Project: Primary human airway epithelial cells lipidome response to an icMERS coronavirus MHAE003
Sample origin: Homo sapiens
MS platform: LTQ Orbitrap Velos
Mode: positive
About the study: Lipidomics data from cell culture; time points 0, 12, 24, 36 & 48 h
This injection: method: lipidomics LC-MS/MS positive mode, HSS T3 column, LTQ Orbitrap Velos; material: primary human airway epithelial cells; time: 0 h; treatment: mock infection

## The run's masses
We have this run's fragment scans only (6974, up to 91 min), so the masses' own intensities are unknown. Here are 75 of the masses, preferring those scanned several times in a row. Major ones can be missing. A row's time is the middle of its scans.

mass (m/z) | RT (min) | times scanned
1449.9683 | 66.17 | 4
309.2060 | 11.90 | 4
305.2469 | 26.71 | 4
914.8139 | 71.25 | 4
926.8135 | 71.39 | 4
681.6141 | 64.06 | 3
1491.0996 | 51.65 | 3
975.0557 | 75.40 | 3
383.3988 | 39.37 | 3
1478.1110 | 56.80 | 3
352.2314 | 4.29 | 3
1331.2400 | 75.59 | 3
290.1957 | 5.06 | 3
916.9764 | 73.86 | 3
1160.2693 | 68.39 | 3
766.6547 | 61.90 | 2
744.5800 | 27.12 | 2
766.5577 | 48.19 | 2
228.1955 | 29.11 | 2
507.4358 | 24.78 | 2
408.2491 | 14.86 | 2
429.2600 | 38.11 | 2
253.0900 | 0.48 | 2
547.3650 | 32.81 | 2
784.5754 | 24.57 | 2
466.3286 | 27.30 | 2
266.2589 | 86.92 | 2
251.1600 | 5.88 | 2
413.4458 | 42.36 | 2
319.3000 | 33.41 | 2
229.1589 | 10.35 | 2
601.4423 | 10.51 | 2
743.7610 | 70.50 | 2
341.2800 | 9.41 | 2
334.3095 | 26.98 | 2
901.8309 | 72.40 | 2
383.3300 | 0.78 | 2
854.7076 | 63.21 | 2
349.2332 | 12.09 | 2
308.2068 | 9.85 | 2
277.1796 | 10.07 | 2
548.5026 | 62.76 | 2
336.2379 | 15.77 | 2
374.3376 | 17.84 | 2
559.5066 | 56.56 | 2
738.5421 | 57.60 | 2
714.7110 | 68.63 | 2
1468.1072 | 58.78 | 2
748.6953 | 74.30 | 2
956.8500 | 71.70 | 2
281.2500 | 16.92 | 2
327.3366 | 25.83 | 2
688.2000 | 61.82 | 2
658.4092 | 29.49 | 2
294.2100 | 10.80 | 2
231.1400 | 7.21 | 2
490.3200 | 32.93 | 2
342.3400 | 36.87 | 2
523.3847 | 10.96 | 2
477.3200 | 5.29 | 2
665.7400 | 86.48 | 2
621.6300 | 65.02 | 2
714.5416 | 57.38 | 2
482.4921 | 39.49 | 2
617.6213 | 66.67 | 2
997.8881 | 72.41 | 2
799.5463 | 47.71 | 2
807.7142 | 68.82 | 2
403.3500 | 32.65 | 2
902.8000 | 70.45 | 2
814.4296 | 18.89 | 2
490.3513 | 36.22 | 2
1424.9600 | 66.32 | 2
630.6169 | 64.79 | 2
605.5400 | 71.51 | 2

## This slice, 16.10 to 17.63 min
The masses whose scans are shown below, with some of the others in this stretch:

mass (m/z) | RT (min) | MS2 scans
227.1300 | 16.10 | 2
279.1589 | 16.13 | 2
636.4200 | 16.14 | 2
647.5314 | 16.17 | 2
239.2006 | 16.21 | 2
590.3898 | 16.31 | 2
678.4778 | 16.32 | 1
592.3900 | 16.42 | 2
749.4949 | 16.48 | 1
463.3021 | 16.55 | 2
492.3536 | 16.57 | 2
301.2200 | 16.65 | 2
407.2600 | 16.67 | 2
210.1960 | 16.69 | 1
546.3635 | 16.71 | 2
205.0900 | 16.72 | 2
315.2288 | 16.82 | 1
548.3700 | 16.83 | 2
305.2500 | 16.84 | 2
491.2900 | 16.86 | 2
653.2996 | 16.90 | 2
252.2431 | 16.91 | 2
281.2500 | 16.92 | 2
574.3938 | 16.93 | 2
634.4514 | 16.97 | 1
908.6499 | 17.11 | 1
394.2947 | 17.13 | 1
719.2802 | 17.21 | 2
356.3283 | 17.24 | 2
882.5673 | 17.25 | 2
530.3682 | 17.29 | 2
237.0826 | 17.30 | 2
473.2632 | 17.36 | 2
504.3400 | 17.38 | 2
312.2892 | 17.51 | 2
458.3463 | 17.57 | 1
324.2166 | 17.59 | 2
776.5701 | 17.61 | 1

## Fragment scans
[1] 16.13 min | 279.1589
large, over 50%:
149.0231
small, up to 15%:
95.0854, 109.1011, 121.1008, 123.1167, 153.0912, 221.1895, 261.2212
[M+H]+ of C16H22O4. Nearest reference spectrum Dibutyl phthalate, CCCCOC(=O)c1ccccc1C(=O)OCCCC; the fit is partial, so an isomer is as likely. (Benzene and substituted derivatives).
Annotated peaks: 149.0231 = C8H5O3+ loss of C8H18O | 123.1167 = C9H15+ loss of C7H8O4 | 121.1008 = C9H13+ loss of C7H10O4 | 109.1011 = C8H13+ loss of C8H10O4 | 95.0854 = C7H11+ loss of C9H12O4

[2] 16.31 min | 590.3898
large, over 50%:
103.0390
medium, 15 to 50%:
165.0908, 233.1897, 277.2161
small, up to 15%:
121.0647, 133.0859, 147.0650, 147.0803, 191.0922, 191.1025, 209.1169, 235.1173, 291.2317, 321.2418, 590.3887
Likely formula C30H52O10 ([M+NH4]+, ion C30H56NO10+). Confidence 0.98. Likely class: Benzene and substituted derivatives.
Structure candidates for C30H52O10 [M+NH4]+, most likely first: CC(C)(C)CC(C)(C)c1ccc(OCCOCCOCCOCCOCCOCCOCCOCC(=O)O)cc1 (in silico) (20%) | CCCCCCCCc1ccc(OCCOCCOCCOCCOCCOCCOCCOCC(=O)O)cc1 (8%) | other (72%)
Annotated peaks: 590.3887 = C30H56NO10+ precursor | 277.2161 = C18H29O2+ | 235.1173 = C10H19O6+ | 233.1897 = C16H25O+ | 209.1169 = C12H17O3+ | 165.0908 = C10H13O2+ | 147.0803 = C10H11O+ | 147.0650 = C6H11O4+ | 133.0859 = C6H13O3+ | 121.0647 = C8H9O+ | 103.0390 = C4H7O3+

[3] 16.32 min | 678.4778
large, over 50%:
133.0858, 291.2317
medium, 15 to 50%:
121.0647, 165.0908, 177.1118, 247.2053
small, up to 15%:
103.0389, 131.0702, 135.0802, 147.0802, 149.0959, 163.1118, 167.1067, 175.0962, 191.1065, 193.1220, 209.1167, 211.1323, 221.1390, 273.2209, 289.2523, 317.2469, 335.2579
[M+NH4]+ of C35H64O11; a weak lead is CCCCCCCCCc1ccc(OCCOCCOCCOCCOCCOCCOCCOCCOCCOCCO)cc1 or something close to it. Confidence 0.53. Likely class: Phenol ethers.
Structure candidates for C35H64O11 [M+NH4]+, most likely first: CCCCCCCCCc1ccc(OCCOCCOCCOCCOCCOCCOCCOCCOCCOCCO)cc1 (34%) | CC(C)CC(C)CC(C)c1ccc(OCCOCCOCCOCCOCCOCCOCCOCCOCCOCCO)cc1 (6%) | CCC(C)CCC(CC)c1ccc(OCCOCCOCCOCCOCCOCCOCCOCCOCCOCCO)cc1 (6%) | CCCCCCC(C)(C)c1ccc(OCCOCCOCCOCCOCCOCCOCCOCCOCCOCCO)cc1 (4%) | CC(C)CCCCCCc1ccc(OCCOCCOCCOCCOCCOCCOCCOCCOCCOCCO)cc1 (3%) | other (47%)
Annotated peaks: 335.2579 = C21H35O3+ | 291.2317 = C19H31O2+ | 273.2209 = C19H29O+ | 247.2053 = C17H27O+ | 209.1167 = C12H17O3+ | 191.1065 = C12H15O2+ | 177.1118 = C8H17O4+ | 175.0962 = C8H15O4+ | 165.0908 = C10H13O2+ | 163.1118 = C11H15O+ | 149.0959 = C10H13O+ | 147.0802 = C10H11O+ | 133.0858 = C6H13O3+ | 131.0702 = C6H11O3+ | 121.0647 = C8H9O+ | 103.0389 = C4H7O3+

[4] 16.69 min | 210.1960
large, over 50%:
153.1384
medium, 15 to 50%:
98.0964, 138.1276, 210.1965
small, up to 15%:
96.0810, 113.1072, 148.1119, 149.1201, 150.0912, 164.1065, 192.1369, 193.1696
Likely formula C12H23N3 ([M+H]+, ion C12H24N3+). Confidence 0.85.
Annotated peaks: 210.1965 = C12H24N3+ precursor | 193.1696 = C12H21N2+ loss of NH3 | 153.1384 = C9H17N2+ loss of C3H7N | 138.1276 = C9H16N+ loss of C3H8N2 | 113.1072 = C6H13N2+ loss of C6H11N | 98.0964 = C6H12N+ loss of C6H12N2

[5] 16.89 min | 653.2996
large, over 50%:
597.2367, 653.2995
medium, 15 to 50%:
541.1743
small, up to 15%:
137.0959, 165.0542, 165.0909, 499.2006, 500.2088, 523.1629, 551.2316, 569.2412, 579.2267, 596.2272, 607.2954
Formula C29H48O16 ([M+H]+), rings plus double bonds: 6. No structure assigned.
Annotated peaks: 653.2995 = C29H49O16+ precursor | 597.2367 = C25H41O16+ loss of C4H8 | 579.2267 = C25H39O15+ loss of C4H10O | 551.2316 = C24H39O14+ loss of C5H10O2 | 541.1743 = C21H33O16+ loss of C8H16 | 523.1629 = C21H31O15+ loss of C8H18O | 165.0909 = C10H13O2+

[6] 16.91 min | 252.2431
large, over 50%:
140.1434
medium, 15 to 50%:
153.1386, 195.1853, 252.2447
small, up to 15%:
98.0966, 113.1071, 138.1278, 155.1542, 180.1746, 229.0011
Likely formula C15H29N3 ([M+H]+, ion C15H30N3+). Confidence 0.98.
Annotated peaks: 252.2447 = C15H30N3+ precursor | 195.1853 = C12H23N2+ loss of C3H7N | 180.1746 = C12H22N+ loss of C3H8N2 | 155.1542 = C9H19N2+ loss of C6H11N | 153.1386 = C9H17N2+ loss of C6H13N | 140.1434 = C9H18N+ loss of C6H12N2 | 138.1278 = C9H16N+ loss of C6H14N2 | 98.0966 = C6H12N+ loss of C9H18N2

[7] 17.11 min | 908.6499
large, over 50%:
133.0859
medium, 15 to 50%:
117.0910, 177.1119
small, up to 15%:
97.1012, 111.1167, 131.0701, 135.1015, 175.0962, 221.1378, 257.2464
[M+NH4]+ of C44H90O17; a weak lead is CCCCCCCCCCCCOCCOCCOCCOCCOCCOCCOCCOCCOCCOCCOCCOCCOCCOCCOCCOCCO or something close to it. Confidence 0.51. Likely class: Organooxygen compounds.
Structure candidates for C44H90O17 [M+NH4]+, most likely first: CCCCCCCCCCCCOCCOCCOCCOCCOCCOCCOCCOCCOCCOCCOCCOCCOCCOCCOCCOCCO (35%) | other (65%)
Annotated peaks: 177.1119 = C8H17O4+ | 175.0962 = C8H15O4+ | 133.0859 = C6H13O3+ | 131.0701 = C6H11O3+ | 117.0910 = C6H13O2+ | 97.1012 = C7H13+

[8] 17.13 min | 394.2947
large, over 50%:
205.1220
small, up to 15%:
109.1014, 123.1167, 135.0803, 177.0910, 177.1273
Ion formula probably C23H40NO4+. Confidence 0.68.
Annotated peaks: 205.1220 = C13H17O2+ loss of C10H23NO2 | 177.1273 = C12H17O+ | 177.0910 = C11H13O2+

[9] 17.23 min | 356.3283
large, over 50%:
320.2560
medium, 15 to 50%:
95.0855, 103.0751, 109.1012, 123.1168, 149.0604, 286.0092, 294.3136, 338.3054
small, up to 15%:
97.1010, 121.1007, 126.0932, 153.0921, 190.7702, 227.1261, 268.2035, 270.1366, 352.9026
Small ions: 123.1168 C9H15+, 121.1007 C9H13+, 109.1012 C8H13+, 97.1010 C7H13+, 95.0855 C7H11+. No formula scored well. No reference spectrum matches.

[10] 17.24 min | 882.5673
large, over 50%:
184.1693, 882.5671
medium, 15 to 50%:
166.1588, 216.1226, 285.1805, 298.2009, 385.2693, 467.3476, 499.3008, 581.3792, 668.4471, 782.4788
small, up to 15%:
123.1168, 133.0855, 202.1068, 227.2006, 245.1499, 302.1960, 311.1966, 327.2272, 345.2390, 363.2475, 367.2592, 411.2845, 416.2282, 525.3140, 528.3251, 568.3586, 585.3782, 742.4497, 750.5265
Small ions: 166.1588 C11H20N+, 123.1168 C9H15+. No formula scored well. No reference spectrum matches.

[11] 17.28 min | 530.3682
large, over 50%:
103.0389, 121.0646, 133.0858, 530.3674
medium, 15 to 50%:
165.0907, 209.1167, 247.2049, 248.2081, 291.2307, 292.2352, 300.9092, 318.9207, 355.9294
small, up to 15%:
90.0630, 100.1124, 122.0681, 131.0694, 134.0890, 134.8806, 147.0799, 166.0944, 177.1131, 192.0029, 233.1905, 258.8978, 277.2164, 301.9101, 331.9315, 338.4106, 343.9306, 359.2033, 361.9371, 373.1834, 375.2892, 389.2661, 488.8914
Ion formula probably C28H52NO8+. Confidence 0.59.
Annotated peaks: 530.3674 = C28H52NO8+ precursor | 373.1834 = C18H29O8+ loss of C10H23N | 291.2307 = C19H31O2+ | 277.2164 = C18H29O2+ | 247.2049 = C17H27O+ | 233.1905 = C16H25O+ | 209.1167 = C12H17O3+ | 165.0907 = C10H13O2+ | 147.0799 = C10H11O+ | 131.0694 = C6H11O3+ | 121.0646 = C8H9O+ | 103.0389 = C4H7O3+

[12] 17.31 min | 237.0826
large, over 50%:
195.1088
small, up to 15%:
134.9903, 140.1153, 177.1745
Likely inorganic or metal-containing ion. A better scan would help confirm this. Confidence 0.91.

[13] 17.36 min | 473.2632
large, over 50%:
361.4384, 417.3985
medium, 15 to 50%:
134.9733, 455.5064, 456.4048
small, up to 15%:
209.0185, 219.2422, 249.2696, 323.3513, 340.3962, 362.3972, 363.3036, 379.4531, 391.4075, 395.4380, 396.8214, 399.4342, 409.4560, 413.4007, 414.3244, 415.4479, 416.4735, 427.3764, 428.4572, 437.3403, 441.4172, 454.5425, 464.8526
Ion formula C22H43NaO7P+; adduct and structure open. A better scan would help confirm this. Some main peaks are unassigned, so the spectrum may be mixed.

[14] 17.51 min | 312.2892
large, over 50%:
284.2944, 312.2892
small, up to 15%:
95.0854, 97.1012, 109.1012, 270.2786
Likely formula C19H37NO2 ([M+H]+, ion C19H38NO2+). Confidence 0.73.
Structure candidates for C19H37NO2 [M+H]+, most likely first: N-formyloctadecanamide, CCCCCCCCCCCCCCCCCC(=O)NC=O (19%) | other (81%)
Annotated peaks: 312.2892 = C19H38NO2+ precursor | 284.2944 = C18H38NO+ loss of CO | 270.2786 = C17H36NO+ loss of C2H2O

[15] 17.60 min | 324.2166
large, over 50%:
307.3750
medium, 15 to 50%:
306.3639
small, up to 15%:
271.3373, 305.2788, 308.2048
Ion formula probably C18H30NO4+. A better scan would help confirm this. Some main peaks are unassigned, so the spectrum may be mixed.

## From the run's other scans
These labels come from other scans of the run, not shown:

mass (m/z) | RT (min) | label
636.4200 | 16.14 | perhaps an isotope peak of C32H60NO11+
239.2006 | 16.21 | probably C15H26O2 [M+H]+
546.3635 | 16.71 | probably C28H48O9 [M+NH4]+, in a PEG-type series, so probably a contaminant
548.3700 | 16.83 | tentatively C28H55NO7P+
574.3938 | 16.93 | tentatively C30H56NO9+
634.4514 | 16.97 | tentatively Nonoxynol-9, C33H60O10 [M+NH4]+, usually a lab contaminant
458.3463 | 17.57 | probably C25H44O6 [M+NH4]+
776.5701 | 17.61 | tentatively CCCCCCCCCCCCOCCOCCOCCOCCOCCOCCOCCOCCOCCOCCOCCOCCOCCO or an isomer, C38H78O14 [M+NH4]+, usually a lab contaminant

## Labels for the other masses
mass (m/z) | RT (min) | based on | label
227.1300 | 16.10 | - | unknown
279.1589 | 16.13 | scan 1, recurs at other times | tentatively Dibutyl phthalate or an isomer, C16H22O4 [M+H]+, usually a lab contaminant (perhaps background, or a peak's tail)
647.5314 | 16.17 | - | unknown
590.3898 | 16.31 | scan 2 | probably C30H52O10 [M+NH4]+, in a PEG-type series, so probably a contaminant
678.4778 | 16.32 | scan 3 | tentatively CCCCCCCCCc1ccc(OCCOCCOCCOCCOCCOCCOCCOCCOCCOCCO)cc1 or an isomer, C35H64O11 [M+NH4]+, usually a lab contaminant
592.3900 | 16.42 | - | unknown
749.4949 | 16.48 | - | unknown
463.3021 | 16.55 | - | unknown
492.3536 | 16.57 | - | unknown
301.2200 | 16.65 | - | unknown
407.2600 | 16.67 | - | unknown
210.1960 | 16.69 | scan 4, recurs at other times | probably C12H23N3 [M+H]+ (perhaps background, or a peak's tail)
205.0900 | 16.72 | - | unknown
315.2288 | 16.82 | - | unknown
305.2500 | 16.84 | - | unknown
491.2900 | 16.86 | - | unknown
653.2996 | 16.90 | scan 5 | probably C29H48O16 [M+H]+
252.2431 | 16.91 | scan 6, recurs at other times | probably C15H29N3 [M+H]+ (perhaps background, or a peak's tail)
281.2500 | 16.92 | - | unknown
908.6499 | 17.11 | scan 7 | tentatively CCCCCCCCCCCCOCCOCCOCCOCCOCCOCCOCCOCCOCCOCCOCCOCCOCCOCCOCCOCCO or an isomer, C44H90O17 [M+NH4]+, usually a lab contaminant
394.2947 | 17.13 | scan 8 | tentatively C23H40NO4+
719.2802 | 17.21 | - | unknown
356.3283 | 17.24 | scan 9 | unknown
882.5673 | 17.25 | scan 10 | unknown
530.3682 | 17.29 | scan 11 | tentatively C28H52NO8+
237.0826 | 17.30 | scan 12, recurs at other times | probably an inorganic or metal-containing ion (perhaps background, or a peak's tail)
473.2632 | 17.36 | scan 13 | probably C22H43NaO7P+ (the spectrum may be mixed)
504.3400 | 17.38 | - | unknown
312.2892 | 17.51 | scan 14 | probably C19H37NO2 [M+H]+
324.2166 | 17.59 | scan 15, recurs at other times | tentatively C18H30NO4+ (the spectrum may be mixed) (perhaps background, or a peak's tail)